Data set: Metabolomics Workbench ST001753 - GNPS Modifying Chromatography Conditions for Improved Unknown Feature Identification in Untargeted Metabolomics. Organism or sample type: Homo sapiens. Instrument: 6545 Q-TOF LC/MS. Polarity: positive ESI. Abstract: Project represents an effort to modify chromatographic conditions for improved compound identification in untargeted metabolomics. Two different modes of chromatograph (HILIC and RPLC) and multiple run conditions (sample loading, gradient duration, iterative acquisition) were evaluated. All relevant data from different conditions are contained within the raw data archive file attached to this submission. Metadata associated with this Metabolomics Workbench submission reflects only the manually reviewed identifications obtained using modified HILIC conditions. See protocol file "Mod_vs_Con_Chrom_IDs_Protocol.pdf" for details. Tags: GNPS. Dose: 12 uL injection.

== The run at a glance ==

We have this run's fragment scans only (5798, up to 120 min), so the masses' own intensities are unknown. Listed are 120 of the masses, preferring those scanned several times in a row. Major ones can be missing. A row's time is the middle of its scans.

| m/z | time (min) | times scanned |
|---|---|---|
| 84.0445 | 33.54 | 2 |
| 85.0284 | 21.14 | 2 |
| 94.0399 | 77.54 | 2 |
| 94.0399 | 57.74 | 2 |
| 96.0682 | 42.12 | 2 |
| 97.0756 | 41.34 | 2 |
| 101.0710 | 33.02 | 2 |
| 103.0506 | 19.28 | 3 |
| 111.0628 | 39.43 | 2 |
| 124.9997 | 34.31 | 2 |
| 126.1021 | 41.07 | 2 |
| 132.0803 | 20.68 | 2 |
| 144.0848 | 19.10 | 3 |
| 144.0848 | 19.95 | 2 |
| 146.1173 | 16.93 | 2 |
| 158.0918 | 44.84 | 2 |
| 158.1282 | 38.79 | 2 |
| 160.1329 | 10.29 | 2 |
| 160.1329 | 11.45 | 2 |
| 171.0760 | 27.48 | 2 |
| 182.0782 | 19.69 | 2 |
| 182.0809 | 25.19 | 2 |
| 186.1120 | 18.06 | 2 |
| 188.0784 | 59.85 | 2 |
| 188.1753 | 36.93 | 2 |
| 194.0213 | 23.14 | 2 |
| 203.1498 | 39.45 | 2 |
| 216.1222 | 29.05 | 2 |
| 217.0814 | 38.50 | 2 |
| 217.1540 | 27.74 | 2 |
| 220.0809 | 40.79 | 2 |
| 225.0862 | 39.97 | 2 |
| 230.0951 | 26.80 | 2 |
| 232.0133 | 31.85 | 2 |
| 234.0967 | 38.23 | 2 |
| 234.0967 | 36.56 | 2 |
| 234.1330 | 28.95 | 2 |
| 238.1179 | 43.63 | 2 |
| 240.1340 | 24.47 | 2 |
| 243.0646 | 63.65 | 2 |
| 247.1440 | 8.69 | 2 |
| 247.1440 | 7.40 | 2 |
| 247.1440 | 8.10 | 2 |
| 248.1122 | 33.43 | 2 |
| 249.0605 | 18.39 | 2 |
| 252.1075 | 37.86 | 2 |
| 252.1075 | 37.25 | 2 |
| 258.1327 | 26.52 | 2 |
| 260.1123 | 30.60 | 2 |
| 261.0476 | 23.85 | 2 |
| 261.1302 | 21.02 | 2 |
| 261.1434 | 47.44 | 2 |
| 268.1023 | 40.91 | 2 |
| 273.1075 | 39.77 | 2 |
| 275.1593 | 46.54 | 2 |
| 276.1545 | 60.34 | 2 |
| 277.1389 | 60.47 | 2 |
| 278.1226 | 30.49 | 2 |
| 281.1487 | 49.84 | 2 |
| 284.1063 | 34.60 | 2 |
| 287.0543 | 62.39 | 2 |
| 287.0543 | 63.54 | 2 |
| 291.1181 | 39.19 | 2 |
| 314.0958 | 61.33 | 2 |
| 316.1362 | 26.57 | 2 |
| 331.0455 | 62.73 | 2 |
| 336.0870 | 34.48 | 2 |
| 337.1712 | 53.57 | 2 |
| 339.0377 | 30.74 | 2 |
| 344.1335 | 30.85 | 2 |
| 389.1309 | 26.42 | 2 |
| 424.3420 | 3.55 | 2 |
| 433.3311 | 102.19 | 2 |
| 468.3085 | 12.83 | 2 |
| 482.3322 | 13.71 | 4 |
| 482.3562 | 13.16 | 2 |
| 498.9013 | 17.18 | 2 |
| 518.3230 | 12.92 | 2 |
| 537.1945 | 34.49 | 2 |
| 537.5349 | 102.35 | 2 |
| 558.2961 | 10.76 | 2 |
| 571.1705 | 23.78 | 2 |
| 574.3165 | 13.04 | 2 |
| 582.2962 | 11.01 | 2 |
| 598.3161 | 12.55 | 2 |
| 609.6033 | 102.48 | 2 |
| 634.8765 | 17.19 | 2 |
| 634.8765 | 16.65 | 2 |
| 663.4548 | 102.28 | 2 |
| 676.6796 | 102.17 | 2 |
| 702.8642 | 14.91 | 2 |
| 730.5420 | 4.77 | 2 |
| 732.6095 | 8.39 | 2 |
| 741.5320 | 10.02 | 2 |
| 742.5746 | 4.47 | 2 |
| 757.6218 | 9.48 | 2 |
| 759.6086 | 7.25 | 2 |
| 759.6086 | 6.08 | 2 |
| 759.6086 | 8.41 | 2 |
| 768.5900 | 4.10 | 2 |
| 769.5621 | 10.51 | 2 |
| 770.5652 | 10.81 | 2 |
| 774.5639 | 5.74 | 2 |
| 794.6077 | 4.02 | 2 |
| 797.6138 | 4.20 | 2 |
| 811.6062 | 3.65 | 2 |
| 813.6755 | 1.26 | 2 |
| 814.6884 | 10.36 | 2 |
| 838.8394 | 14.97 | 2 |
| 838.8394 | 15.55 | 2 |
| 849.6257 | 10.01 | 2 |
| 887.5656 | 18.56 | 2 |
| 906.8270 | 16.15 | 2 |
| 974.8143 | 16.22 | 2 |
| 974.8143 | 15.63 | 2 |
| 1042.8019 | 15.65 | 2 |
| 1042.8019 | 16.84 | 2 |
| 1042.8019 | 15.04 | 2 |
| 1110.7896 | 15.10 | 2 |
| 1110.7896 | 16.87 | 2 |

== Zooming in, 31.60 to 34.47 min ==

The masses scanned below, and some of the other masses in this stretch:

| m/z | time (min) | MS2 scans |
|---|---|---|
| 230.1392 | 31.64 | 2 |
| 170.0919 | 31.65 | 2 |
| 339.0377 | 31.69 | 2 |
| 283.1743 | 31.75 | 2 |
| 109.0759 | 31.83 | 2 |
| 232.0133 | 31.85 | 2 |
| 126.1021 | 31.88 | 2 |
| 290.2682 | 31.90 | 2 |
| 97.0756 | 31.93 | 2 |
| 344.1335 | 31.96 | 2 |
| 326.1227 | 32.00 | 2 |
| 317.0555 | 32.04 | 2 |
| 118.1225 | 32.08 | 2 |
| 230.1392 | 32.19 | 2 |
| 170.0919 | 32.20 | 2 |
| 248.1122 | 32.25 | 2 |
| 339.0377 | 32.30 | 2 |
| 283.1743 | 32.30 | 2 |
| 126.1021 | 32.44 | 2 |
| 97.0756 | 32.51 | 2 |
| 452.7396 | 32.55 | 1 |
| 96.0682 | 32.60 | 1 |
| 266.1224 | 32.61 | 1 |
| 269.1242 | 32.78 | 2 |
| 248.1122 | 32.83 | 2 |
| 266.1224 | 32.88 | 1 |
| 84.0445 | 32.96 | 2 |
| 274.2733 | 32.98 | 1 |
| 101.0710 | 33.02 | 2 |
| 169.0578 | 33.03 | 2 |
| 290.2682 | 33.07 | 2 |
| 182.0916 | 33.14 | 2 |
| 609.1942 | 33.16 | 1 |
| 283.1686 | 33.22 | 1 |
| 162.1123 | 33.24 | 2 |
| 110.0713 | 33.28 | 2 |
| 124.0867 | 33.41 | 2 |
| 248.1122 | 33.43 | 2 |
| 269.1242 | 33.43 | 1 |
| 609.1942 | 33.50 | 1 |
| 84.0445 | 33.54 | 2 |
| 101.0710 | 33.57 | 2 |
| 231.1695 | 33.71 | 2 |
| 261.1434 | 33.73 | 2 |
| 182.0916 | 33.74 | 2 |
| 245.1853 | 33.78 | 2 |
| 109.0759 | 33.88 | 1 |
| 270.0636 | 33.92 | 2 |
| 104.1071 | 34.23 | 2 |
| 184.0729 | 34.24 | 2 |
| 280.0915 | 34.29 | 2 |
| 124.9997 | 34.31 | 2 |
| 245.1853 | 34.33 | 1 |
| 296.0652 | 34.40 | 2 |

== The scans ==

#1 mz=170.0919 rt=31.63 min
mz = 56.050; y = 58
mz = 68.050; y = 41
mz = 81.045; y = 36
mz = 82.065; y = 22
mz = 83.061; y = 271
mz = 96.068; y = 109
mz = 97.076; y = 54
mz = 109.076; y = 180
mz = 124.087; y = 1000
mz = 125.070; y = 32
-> Likely 1-Methyl-L-histidine, Cn1cnc(CC(N)C(=O)O)c1 (C7H11N3O2, [M+H]+).
Structure candidates for C7H11N3O2 [M+H]+, most likely first: 0.88 1-Methyl-L-histidine, Cn1cnc(CC(N)C(=O)O)c1 | 0.12 other
Peak assignments: 56.050 C3H6N+ (loss of C4H6N2O2) | 68.050 C4H6N+ (loss of C3H6N2O2) | 83.061 C4H7N2+ (piece *c1cn(C)cn1) | 97.076 C5H9N2+ (piece *Cc1cn(C)cn1) | 109.076 C6H9N2+ (loss of CH3NO2) | 124.087 C6H10N3+ (loss of CH2O2)

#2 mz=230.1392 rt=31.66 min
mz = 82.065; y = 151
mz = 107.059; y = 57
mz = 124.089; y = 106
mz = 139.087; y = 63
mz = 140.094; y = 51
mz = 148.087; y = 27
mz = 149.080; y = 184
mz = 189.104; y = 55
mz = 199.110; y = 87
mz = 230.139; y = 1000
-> Composition C12H16N5+; not identified further. This scan alone may not settle the call.

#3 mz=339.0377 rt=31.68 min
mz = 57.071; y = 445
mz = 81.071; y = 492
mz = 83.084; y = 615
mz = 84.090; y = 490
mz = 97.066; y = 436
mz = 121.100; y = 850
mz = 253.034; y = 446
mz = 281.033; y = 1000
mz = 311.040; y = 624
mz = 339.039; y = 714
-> Low-mass fragments fit 83.084 C6H11+, 81.071 C6H9+, 57.071 C4H9+.

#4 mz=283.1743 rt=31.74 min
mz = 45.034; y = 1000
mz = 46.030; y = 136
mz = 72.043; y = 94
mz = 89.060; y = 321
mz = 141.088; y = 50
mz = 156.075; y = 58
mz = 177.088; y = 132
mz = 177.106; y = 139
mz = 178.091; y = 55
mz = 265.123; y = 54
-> Likely Hexaethylene glycol, OCCOCCOCCOCCOCCOCCO (C12H26O7, [M+H]+). Class: Organooxygen compounds. This scan alone may not settle the call.
Structure candidates for C12H26O7 [M+H]+, most likely first: 0.81 Hexaethylene glycol, OCCOCCOCCOCCOCCOCCO | 0.19 other
Peak assignments: 45.034 C2H5O+ | 89.060 C4H9O2+ (piece *CCOCCO)

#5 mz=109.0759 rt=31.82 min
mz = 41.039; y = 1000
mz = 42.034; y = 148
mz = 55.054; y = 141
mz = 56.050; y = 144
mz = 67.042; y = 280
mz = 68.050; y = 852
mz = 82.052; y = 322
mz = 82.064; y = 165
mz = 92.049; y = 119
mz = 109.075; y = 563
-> Composition C6H9N2+; not identified further.
Peak assignments: 41.039 C3H5+ (loss of C3H4N2) | 42.034 C2H4N+ (loss of C4H5N) | 55.054 C4H7+ (loss of C2H2N2) | 56.050 C3H6N+ (loss of C3H3N) | 68.050 C4H6N+ (loss of C2H3N) | 82.064 C5H8N+ (loss of HCN) | 92.049 C6H6N+ (loss of NH3) | 109.075 C6H9N2+ (precursor)

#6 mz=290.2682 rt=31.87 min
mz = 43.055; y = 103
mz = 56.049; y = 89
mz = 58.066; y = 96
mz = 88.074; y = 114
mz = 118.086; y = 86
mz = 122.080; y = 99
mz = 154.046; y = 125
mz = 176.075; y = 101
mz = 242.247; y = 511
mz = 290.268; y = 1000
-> C16H36NO3+; most likely C16H35NO3 as [M+H]+. No structure assigned.
Peak assignments: 43.055 C3H7+ | 56.049 C3H6N+ | 58.066 C3H8N+ | 118.086 C5H12NO2+ (loss of C11H24O) | 242.247 C15H32NO+ (loss of CH4O2) | 290.268 C16H36NO3+ (precursor)

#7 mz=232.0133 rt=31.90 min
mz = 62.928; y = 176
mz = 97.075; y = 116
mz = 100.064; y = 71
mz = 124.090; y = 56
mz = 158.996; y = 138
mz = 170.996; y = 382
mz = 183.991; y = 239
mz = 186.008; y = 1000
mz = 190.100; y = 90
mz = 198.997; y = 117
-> Candidate ion formulas, none certain: C4H12NO6P2+ 0.15. Neutral losses: CH2O2 to 186.008.

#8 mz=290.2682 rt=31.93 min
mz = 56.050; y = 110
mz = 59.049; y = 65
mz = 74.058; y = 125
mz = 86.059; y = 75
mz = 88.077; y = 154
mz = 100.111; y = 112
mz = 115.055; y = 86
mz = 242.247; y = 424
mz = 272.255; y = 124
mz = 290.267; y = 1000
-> Composition C16H36NO3+; not identified further.
Peak assignments: 56.050 C3H6N+ | 59.049 C3H7O+ | 86.059 C4H8NO+ | 88.077 C4H10NO+ | 100.111 C6H14N+ (loss of C10H22O3) | 242.247 C15H32NO+ (loss of CH4O2) | 290.267 C16H36NO3+ (precursor)

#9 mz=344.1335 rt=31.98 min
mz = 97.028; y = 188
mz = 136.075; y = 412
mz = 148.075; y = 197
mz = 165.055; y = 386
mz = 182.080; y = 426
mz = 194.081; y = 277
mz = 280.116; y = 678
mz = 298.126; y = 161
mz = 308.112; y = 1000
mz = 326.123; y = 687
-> C15H22NO8+; most likely C15H21NO8 as [M+H]+. No structure assigned.
Structure candidates for C15H21NO8 [M+H]+, most likely first: 0.15 N-(1-deoxy-fructopyranos-1-yl)-tyrosine betaine, O=C(O)C(Cc1ccc(O)cc1)NCC1(O)OCC(O)C(O)C1O | 0.11 N-Fructosyl tyrosine, O=C(O)C(Cc1ccc(O)cc1)NCC1(O)OC(CO)C(O)C1O | 0.03 O=C(O)C(Cc1ccc(O)cc1)NCC(=O)C(O)C(O)C(O)CO | 0.71 other
Peak assignments: 97.028 C5H5O2+ | 136.075 C8H10NO+ | 148.075 C9H10NO+ (loss of C6H12O7) | 165.055 C9H9O3+ (loss of C6H13NO5) | 194.081 C10H12NO3+ (loss of C5H10O5) | 280.116 C14H18NO5+ (loss of CH2O2 + H2O) | 298.126 C14H20NO6+ (loss of CH2O2) | 308.112 C15H18NO6+ (loss of 2 H2O) | 326.123 C15H20NO7+ (loss of H2O)

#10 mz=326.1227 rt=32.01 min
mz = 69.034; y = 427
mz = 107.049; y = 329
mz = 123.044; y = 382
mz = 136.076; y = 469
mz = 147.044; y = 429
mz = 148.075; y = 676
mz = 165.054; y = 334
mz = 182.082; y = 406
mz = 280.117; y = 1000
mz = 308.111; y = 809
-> Elutes with scan 9, and the two masses fit one molecule, C15H21NO8, as [M+H]+ there and [M+H-H2O]+ here. So this ion is probably C15H20NO7+.
Peak assignments: 69.034 C4H5O+ | 107.049 C7H7O+ | 123.044 C7H7O2+ | 136.076 C8H10NO+ (loss of C7H10O6) | 147.044 C9H7O2+ (loss of C6H13NO5) | 148.075 C9H10NO+ (loss of C6H10O6) | 165.054 C9H9O3+ (loss of C6H11NO4) | 182.082 C9H12NO3+ (loss of C6H8O4) | 280.117 C14H18NO5+ (loss of CH2O2) | 308.111 C15H18NO6+ (loss of H2O)

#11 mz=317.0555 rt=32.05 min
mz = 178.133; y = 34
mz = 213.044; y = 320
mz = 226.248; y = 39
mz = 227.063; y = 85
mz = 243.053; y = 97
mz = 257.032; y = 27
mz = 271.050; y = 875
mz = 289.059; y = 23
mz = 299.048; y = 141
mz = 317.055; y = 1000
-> Candidate ion formulas, none certain: C15H10FN2O5+ 0.68; C13H14N2NaO4S+ 0.09. The first would be C15H9FN2O5 as [M+H]+. If C15H10FN2O5+: fragment formulas: 299.048 C15H8FN2O4+, 271.050 C14H8FN2O3+, 227.063 C13H8FN2O+. Neutral losses: CH2O2 to 271.050.

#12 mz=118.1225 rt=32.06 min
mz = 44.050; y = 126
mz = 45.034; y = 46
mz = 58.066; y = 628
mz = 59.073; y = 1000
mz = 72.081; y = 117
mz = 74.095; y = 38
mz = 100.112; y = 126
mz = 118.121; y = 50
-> Likely N,N-Diethylethanolamine, CCN(CC)CCO (C6H15NO, [M+H]+).
Structure candidates for C6H15NO [M+H]+, most likely first: 0.80 N,N-Diethylethanolamine, CCN(CC)CCO | 0.20 other
Peak assignments: 44.050 C2H6N+ (loss of C4H10O) | 45.034 C2H5O+ (loss of C4H11N) | 58.066 C3H8N+ (loss of C3H8O) | 72.081 C4H10N+ (loss of C2H6O) | 100.112 C6H14N+ (loss of H2O) | 118.121 C6H16NO+ (precursor)

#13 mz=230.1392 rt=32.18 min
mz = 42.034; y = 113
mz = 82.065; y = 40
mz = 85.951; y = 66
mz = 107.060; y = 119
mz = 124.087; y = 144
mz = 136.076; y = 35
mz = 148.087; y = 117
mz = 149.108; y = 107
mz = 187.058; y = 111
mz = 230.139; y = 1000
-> Composition C12H16N5+; not identified further. This scan alone may not settle the call.
Peak assignments: 42.034 C2H4N+ (loss of C10H12N4) | 82.065 C5H8N+ (loss of C7H8N4) | 107.060 C6H7N2+ (loss of C6H9N3) | 124.087 C6H10N3+ (loss of C6H6N2) | 148.087 C8H10N3+ (loss of C4H6N2) | 149.108 C9H13N2+ (loss of C3H3N3) | 230.139 C12H16N5+ (precursor)

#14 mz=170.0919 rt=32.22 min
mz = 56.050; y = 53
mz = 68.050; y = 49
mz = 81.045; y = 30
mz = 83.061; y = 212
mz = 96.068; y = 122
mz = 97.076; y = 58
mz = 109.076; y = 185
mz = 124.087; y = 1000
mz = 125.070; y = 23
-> Likely 1-Methyl-L-histidine, Cn1cnc(CC(N)C(=O)O)c1 (C7H11N3O2, [M+H]+). Class: Carboxylic acids and derivatives.
Structure candidates for C7H11N3O2 [M+H]+, most likely first: 0.88 1-Methyl-L-histidine, Cn1cnc(CC(N)C(=O)O)c1 | 0.12 other
Peak assignments: 56.050 C3H6N+ (loss of C4H6N2O2) | 68.050 C4H6N+ (loss of C3H6N2O2) | 83.061 C4H7N2+ (piece *c1cn(C)cn1) | 97.076 C5H9N2+ (piece *Cc1cn(C)cn1) | 109.076 C6H9N2+ (loss of CH3NO2) | 124.087 C6H10N3+ (loss of CH2O2)

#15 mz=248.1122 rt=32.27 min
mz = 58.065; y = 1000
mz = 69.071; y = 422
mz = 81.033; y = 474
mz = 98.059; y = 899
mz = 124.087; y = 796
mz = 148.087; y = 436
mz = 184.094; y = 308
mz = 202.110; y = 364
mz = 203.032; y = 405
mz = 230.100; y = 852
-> Tentative composition C10H18NO6+.
Peak assignments: 58.065 C3H8N+ (loss of C7H10O6) | 69.071 C5H9+ (loss of C5H9NO6) | 81.033 C5H5O+ (loss of C5H13NO5) | 98.059 C5H8NO+ (loss of C5H10O5)

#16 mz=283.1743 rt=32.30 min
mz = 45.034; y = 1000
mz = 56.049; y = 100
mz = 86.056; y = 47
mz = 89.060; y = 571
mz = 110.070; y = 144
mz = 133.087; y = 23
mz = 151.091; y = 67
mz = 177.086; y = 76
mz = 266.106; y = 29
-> [M+H]+ of C12H26O7; best candidate, uncertain: Hexaethylene glycol, OCCOCCOCCOCCOCCOCCO. Class: Organooxygen compounds.
Structure candidates for C12H26O7 [M+H]+, most likely first: 0.68 Hexaethylene glycol, OCCOCCOCCOCCOCCOCCO | 0.32 other
Peak assignments: 45.034 C2H5O+ | 89.060 C4H9O2+ (loss of C8H18O5)

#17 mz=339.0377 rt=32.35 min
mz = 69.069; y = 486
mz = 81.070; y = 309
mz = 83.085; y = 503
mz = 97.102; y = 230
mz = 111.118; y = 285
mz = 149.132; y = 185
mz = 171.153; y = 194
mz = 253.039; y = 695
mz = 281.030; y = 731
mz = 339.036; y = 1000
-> Neutral losses: C3H2O3 to 253.039. Low-mass fragments fit 97.102 C7H13+, 83.085 C6H11+, 81.070 C6H9+, 69.069 C5H9+.

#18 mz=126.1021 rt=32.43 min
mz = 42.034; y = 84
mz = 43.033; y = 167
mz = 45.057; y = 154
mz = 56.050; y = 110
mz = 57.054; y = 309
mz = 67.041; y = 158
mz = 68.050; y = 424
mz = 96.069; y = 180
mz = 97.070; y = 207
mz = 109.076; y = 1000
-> Tentatively 1-Methylhistamine, Cn1cnc(CCN)c1 or a related isomer (C6H11N3, [M+H]+). Class: Organonitrogen compounds.
Structure candidates for C6H11N3 [M+H]+, most likely first: 0.39 1-Methylhistamine, Cn1cnc(CCN)c1 | 0.10 4-Methylhistamine, Cc1[nH]cnc1CCN | 0.05 2-(2-methyl-1H-imidazol-5-yl)ethanamine, Cc1ncc(CCN)[nH]1 | 0.46 other
Peak assignments: 42.034 C2H4N+ (loss of C4H8N2) | 56.050 C3H6N+ (loss of C3H6N2) | 68.050 C4H6N+ (loss of C2H6N2) | 109.076 C6H9N2+ (loss of NH3)

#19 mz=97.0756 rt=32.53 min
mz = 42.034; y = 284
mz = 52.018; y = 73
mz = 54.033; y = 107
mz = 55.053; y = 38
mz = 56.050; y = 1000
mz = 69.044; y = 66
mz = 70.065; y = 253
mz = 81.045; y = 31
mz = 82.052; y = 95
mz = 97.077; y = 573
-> Composition C5H9N2+; not identified further.
Peak assignments: 42.034 C2H4N+ (loss of C3H5N) | 52.018 C3H2N+ (loss of C2H7N) | 54.033 C3H4N+ (loss of C2H5N) | 56.050 C3H6N+ (loss of C2H3N) | 69.044 C3H5N2+ (loss of C2H4) | 70.065 C4H8N+ (loss of HCN) | 97.077 C5H9N2+ (precursor)

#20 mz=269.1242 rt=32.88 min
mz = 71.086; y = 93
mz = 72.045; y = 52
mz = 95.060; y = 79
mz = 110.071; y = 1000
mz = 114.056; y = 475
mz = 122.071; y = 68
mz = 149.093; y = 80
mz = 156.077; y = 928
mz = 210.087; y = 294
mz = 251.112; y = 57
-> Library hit: N-Acetyl-L-carnosine; C11H16N4O4; [M+H]+; O=C(C)NCCC(=O)NC(Cc1cnc[nH]1)C(=O)O.
Peak assignments: 72.045 C3H6NO+ (loss of C8H11N3O3) | 95.060 C5H7N2+ (loss of C6H10N2O4) | 110.071 C5H8N3+ histidine immonium | 114.056 C5H8NO2+ (piece *C(=O)CCNC(C)=O) | 156.077 C6H10N3O2+ (piece *NC(Cc1cnc[nH]1)C(=O)O) | 210.087 C9H12N3O3+ (piece *CCC(=O)NC(Cc1cnc[nH]1)C(=O)O)

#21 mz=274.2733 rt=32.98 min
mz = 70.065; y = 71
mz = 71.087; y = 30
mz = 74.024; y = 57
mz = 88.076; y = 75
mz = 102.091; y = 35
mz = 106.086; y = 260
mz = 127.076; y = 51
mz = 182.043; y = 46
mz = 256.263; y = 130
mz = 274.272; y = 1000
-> Level 3: C16H35NO2 | [M+H]+ | Lauryldiethanolamine or isomer | CCCCCCCCCCCCN(CCO)CCO Branching and double-bond position are not determined by this spectrum.
Peak assignments: 70.065 C4H8N+ | 71.087 C5H11+ | 88.076 C4H10NO+ (loss of C12H26O) | 102.091 C5H12NO+ (loss of C11H24O) | 106.086 C4H12NO2+ (loss of C12H24) | 256.263 C16H34NO+ (loss of H2O) | 274.272 C16H36NO2+ (precursor)

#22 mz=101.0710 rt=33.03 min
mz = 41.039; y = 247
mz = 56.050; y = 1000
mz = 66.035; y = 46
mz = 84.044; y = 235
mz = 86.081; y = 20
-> Composition C4H9N2O+; not identified further.
Peak assignments: 41.039 C3H5+ (loss of CH4N2O) | 56.050 C3H6N+ (loss of CH3NO) | 84.044 C4H6NO+ (loss of NH3)

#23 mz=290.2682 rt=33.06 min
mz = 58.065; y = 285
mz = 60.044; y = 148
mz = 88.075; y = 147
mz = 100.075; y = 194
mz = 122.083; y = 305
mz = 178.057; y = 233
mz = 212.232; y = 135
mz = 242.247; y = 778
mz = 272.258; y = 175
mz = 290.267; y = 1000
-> Composition C16H36NO3+; not identified further.
Peak assignments: 58.065 C3H8N+ | 60.044 C2H6NO+ | 88.075 C4H10NO+ | 100.075 C5H10NO+ | 242.247 C15H32NO+ (loss of CH4O2) | 272.258 C16H34NO2+ (loss of H2O) | 290.267 C16H36NO3+ (precursor)

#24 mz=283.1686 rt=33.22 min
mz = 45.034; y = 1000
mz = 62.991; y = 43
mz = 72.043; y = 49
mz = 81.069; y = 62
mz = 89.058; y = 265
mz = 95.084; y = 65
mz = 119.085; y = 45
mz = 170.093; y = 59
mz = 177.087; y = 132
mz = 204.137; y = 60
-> C19H23O2+; most likely C19H22O2 as [M+H]+. No structure assigned.
Peak assignments: 45.034 C2H5O+ | 81.069 C6H9+ | 119.085 C9H11+ (loss of C10H12O2)

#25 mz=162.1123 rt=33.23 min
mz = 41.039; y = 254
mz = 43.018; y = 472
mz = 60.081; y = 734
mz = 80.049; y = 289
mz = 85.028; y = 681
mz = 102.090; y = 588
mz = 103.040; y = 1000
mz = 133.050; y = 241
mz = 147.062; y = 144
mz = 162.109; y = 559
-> [M]+ of Carnitine (C7H16NO3); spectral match. C[N+](C)(C)CC(O)CC(=O)O.
Peak assignments: 43.018 C2H3O+ (loss of C5H13NO2) | 60.081 C3H10N+ protonated trimethylamine | 85.028 C4H5O2+ acylcarnitine marker | 102.090 C5H12NO+ (loss of C2H4O2) | 103.040 C4H7O3+ (piece *CC(O)CC(=O)O)

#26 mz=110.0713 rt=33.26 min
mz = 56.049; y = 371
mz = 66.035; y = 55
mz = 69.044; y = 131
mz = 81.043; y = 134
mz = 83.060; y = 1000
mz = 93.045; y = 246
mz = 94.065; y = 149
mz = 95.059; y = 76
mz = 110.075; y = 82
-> C5H8N3+; most likely C5H7N3 as [M+H]+. No structure assigned.
Structure candidates for C5H7N3 [M+H]+, most likely first: 0.07 2-(1H-imidazol-5-yl)ethenamine, NC=Cc1cnc[nH]1 | 0.04 3,4-diaminopyridine, N=c1cc[nH]cc1N | 0.89 other
Peak assignments: 56.049 C3H6N+ (loss of C2H2N2) | 69.044 C3H5N2+ (loss of C2H3N) | 83.060 C4H7N2+ (loss of HCN) | 93.045 C5H5N2+ (loss of NH3)

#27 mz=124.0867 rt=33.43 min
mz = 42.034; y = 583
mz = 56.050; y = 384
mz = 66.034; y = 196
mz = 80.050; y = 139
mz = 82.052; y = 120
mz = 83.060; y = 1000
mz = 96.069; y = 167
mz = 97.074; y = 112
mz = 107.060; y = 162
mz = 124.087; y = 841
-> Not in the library, but it fragments like 2,3,5-Trimethylpyrazine (Cc1cnc(C)c(C)n1) offset by +0.9952 = +N -CH. So [M+H]+ of C6H9N3. Treat the relationship as a lead only.
Peak assignments: 42.034 C2H4N+ (loss of C4H6N2) | 56.050 C3H6N+ (loss of C3H4N2) | 66.034 C4H4N+ (loss of C2H6N2) | 80.050 C5H6N+ (loss of CH4N2) | 83.060 C4H7N2+ (loss of C2H3N) | 107.060 C6H7N2+ (loss of NH3) | 124.087 C6H10N3+ (precursor)

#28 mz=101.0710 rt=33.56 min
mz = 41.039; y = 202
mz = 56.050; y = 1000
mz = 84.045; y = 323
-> Composition C4H9N2O+; not identified further.
Peak assignments: 41.039 C3H5+ (loss of CH4N2O) | 56.050 C3H6N+ (loss of CH3NO) | 84.045 C4H6NO+ (loss of NH3)

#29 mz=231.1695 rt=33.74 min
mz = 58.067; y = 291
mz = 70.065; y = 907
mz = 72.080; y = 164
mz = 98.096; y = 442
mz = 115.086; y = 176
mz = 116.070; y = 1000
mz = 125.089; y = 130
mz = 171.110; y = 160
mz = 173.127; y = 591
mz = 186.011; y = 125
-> Tentative composition C11H23N2O3+. This spectrum alone may not be enough to confirm it.
Peak assignments: 70.065 C4H8N+ (loss of C7H15NO3) | 72.080 C4H10N+ (loss of C7H13NO3) | 98.096 C6H12N+ (loss of C5H11NO3) | 115.086 C5H11N2O+ (loss of C6H12O2) | 116.070 C5H10NO2+ (loss of C6H13NO)

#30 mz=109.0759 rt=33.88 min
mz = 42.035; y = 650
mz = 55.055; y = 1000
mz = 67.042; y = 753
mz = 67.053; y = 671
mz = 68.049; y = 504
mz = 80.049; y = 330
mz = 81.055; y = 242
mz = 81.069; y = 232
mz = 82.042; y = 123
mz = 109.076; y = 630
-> Composition C6H9N2+; not identified further. This scan alone may not settle the call.
Peak assignments: 55.055 C4H7+ (loss of C2H2N2) | 68.049 C4H6N+ (loss of C2H3N) | 80.049 C5H6N+ (loss of CH3N) | 109.076 C6H9N2+ (precursor)

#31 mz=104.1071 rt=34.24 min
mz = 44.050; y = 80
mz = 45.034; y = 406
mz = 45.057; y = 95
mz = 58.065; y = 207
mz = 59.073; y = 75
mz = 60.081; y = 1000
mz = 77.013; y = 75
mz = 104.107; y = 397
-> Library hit: Choline; C5H14NO; [M]+; OCC[N+](C)(C)C.
Peak assignments: 44.050 C2H6N+ (loss of C3H8O) | 45.034 C2H5O+ (loss of C3H9N) | 58.065 C3H8N+ dimethyliminium | 60.081 C3H10N+ protonated trimethylamine | 104.107 C5H14NO+ (precursor)

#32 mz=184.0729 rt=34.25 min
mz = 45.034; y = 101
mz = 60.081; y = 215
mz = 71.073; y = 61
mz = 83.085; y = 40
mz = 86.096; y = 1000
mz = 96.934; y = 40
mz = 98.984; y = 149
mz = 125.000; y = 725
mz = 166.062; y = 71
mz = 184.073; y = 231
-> Composition C5H15NO4P+; not identified further.
Peak assignments: 45.034 C2H5O+ (loss of C3H10NO3P) | 60.081 C3H10N+ (loss of C2H5O4P) | 86.096 C5H12N+ (loss of H3PO4) | 98.984 H4O4P+ (loss of C5H11N) | 125.000 C2H6O4P+ (loss of C3H9N) | 166.062 C5H13NO3P+ (loss of H2O) | 184.073 C5H15NO4P+ (precursor)

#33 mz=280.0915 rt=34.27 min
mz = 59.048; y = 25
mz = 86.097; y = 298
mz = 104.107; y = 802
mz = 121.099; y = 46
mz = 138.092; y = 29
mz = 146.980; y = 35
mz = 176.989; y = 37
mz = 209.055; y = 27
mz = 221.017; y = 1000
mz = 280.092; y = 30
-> Neutral formula C8H20NO6P ([M+Na]+); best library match Glycero-3-phosphocholine, SMILES C[N+](C)(C)CCOP(=O)([O-])OCC(O)CO.
Peak assignments: 104.107 C5H14NO+ choline | 280.092 C8H20NNaO6P+ (precursor)

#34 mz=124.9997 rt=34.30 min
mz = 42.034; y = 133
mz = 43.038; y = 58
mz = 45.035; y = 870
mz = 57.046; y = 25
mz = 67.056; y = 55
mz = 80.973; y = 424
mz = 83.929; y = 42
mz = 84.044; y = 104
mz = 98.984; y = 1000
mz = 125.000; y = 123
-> Composition C2H6O4P+; not identified further. Possibly formed in the source.
Peak assignments: 45.035 C2H5O+ (loss of HPO3) | 80.973 H2O3P+ (loss of C2H4O) | 98.984 H4O4P+ (loss of C2H2) | 125.000 C2H6O4P+ (precursor)

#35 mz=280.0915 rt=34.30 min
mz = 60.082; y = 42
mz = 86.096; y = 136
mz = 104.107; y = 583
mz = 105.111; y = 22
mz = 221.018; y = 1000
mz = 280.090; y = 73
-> Glycero-3-phosphocholine, C[N+](C)(C)CCOP(=O)([O-])OCC(O)CO; C8H20NO6P, [M+Na]+. No standard was run.
Structure candidates for C8H20NO6P [M+Na]+, most likely first: 0.98 Glycero-3-phosphocholine, C[N+](C)(C)CCOP(=O)([O-])OCC(O)CO | 0.02 other
Peak assignments: 60.082 C3H10N+ protonated trimethylamine | 86.096 C5H12N+ (loss of C3H8NaO6P) | 104.107 C5H14NO+ choline | 221.018 C5H11NaO6P+ (piece *CCOP(=O)([O-])OCC(O)CO) | 280.090 C8H20NNaO6P+ (precursor)

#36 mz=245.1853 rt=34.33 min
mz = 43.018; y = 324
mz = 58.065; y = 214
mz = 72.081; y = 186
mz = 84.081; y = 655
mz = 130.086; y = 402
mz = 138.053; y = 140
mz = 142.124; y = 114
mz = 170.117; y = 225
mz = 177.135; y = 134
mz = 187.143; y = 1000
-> C12H25N2O3+; most likely C12H24N2O3 as [M+H]+. No structure assigned.
Structure candidates for C12H24N2O3 [M+H]+, most likely first: 0.13 CC(=O)CC(C)(C)NCCCCC(N)C(=O)O (in silico) | 0.87 other
Peak assignments: 43.018 C2H3O+ | 58.065 C3H8N+ (loss of C9H17NO3) | 72.081 C4H10N+ (loss of C8H15NO3) | 84.081 C5H10N+ (loss of C7H15NO3) | 130.086 C6H12NO2+ (loss of C6H13NO) | 142.124 C8H16NO+ (loss of C4H9NO2) | 170.117 C9H16NO2+ (loss of C3H9NO) | 187.143 C9H19N2O2+ (loss of C3H6O)

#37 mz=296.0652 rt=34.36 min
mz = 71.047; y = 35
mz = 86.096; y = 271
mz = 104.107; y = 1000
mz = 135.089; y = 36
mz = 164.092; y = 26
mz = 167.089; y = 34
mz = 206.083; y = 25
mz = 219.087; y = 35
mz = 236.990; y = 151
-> Glycero-3-phosphocholine, C[N+](C)(C)CCOP(=O)([O-])OCC(O)CO; C8H20NO6P, [M+K]+. No standard was run.
Structure candidates for C8H20NO6P [M+K]+, most likely first: 0.94 Glycero-3-phosphocholine, C[N+](C)(C)CCOP(=O)([O-])OCC(O)CO | 0.06 other
Peak assignments: 86.096 C5H12N+ | 104.107 C5H14NO+ choline

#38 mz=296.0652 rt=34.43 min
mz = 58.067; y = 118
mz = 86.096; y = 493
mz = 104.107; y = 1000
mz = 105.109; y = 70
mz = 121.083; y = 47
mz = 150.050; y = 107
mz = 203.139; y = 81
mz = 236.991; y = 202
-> Glycero-3-phosphocholine, C[N+](C)(C)CCOP(=O)([O-])OCC(O)CO; C8H20NO6P, [M+K]+. No standard was run.
Structure candidates for C8H20NO6P [M+K]+, most likely first: 0.94 Glycero-3-phosphocholine, C[N+](C)(C)CCOP(=O)([O-])OCC(O)CO | 0.06 other
Peak assignments: 86.096 C5H12N+ | 104.107 C5H14NO+ choline | 236.991 C5H11KO6P+ (piece *CCOP(=O)([O-])OCC(O)CO)

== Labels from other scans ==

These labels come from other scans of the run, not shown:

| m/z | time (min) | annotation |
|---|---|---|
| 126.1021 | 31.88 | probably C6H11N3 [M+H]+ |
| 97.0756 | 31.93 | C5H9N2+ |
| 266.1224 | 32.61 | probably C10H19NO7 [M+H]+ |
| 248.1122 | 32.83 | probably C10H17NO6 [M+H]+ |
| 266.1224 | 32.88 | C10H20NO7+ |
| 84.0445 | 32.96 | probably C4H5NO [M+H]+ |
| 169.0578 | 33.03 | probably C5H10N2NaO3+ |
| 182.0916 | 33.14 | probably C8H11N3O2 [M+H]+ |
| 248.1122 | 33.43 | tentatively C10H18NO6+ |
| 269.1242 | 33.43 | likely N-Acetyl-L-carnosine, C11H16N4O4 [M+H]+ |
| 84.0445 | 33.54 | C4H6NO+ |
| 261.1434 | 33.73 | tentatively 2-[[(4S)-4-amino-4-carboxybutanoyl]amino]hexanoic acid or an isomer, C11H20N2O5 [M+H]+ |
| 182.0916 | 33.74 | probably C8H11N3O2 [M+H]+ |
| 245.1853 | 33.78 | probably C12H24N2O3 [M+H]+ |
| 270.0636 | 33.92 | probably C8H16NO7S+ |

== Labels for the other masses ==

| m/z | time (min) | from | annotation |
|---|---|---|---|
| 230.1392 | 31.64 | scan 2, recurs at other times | probably C12H16N5+ (perhaps background, or a peak's tail) |
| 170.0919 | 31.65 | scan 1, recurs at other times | likely 1-Methyl-L-histidine, C7H11N3O2 [M+H]+ (perhaps background, or a peak's tail) |
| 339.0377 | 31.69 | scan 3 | unknown |
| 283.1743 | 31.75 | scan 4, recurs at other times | likely Hexaethylene glycol, C12H26O7 [M+H]+, usually a lab contaminant (perhaps background, or a peak's tail) |
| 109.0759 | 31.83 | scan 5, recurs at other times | C6H9N2+ (perhaps background, or a peak's tail) |
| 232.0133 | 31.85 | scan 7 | unknown |
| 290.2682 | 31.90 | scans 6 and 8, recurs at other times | probably C16H35NO3 [M+H]+ (perhaps background, or a peak's tail) |
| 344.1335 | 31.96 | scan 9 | probably C15H21NO8 [M+H]+ |
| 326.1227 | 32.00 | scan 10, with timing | probably [M+H-H2O]+ of the molecule that gives 344.1335 (C15H21NO8) |
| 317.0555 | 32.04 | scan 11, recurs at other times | unknown (perhaps background, or a peak's tail) |
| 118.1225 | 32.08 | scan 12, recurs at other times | likely N,N-Diethylethanolamine, C6H15NO [M+H]+, usually a lab contaminant (perhaps background, or a peak's tail) |
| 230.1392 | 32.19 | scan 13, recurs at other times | probably C12H16N5+ (perhaps background, or a peak's tail) |
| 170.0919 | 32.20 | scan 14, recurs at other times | likely 1-Methyl-L-histidine, C7H11N3O2 [M+H]+ (perhaps background, or a peak's tail) |
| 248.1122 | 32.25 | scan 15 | tentatively C10H18NO6+ |
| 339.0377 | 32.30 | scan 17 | unknown |
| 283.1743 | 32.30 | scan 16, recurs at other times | tentatively Hexaethylene glycol, C12H26O7 [M+H]+, usually a lab contaminant (perhaps background, or a peak's tail) |
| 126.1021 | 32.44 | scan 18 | tentatively 1-Methylhistamine or an isomer, C6H11N3 [M+H]+ |
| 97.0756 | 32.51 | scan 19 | C5H9N2+ |
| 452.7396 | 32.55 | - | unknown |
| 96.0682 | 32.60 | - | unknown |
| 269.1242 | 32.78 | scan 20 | putatively N-Acetyl-L-carnosine, C11H16N4O4 [M+H]+ |
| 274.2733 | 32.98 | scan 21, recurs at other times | tentatively Lauryldiethanolamine or an isomer, C16H35NO2 [M+H]+, usually a lab contaminant (perhaps background, or a peak's tail) |
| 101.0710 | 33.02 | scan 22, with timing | probably [M+NH4]+ of the molecule that gives 84.0445 (C4H5NO) |
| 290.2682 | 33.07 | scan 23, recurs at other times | C16H36NO3+ (perhaps background, or a peak's tail) |
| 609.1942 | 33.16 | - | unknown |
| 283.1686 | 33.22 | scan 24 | probably C19H22O2 [M+H]+ |
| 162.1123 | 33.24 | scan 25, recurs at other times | putatively Carnitine, C7H16NO3 [M]+ (perhaps background, or a peak's tail) |
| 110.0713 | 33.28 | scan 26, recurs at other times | probably C5H7N3 [M+H]+ (perhaps background, or a peak's tail) |
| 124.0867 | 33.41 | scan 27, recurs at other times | probably C6H9N3 [M+H]+ (perhaps background, or a peak's tail) |
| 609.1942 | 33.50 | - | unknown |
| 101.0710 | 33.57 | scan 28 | C4H9N2O+ |
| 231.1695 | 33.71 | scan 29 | tentatively C11H23N2O3+ |
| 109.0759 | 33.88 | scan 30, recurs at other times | probably C6H9N2+ (perhaps background, or a peak's tail) |
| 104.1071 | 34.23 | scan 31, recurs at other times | putatively Choline, C5H14NO [M]+ (perhaps background, or a peak's tail) |
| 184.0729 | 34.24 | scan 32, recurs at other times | C5H15NO4P+ (perhaps background, or a peak's tail) |
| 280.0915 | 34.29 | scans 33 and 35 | putatively Glycero-3-phosphocholine, C8H20NO6P [M+Na]+ |
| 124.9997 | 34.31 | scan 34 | C2H6O4P+ |
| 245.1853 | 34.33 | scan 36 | probably C12H24N2O3 [M+H]+ |
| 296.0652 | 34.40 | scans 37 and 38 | Glycero-3-phosphocholine, C8H20NO6P [M+K]+ |

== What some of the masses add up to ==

- At 31.96 min, 2 masses probably come from one molecule, C15H21NO8: 344.1335 [M+H]+ and 326.1227 [M+H-H2O]+.
- At 32.96 min, 2 masses probably come from one molecule, C4H5NO: 84.0445 [M+H]+ and 101.0710 [M+NH4]+.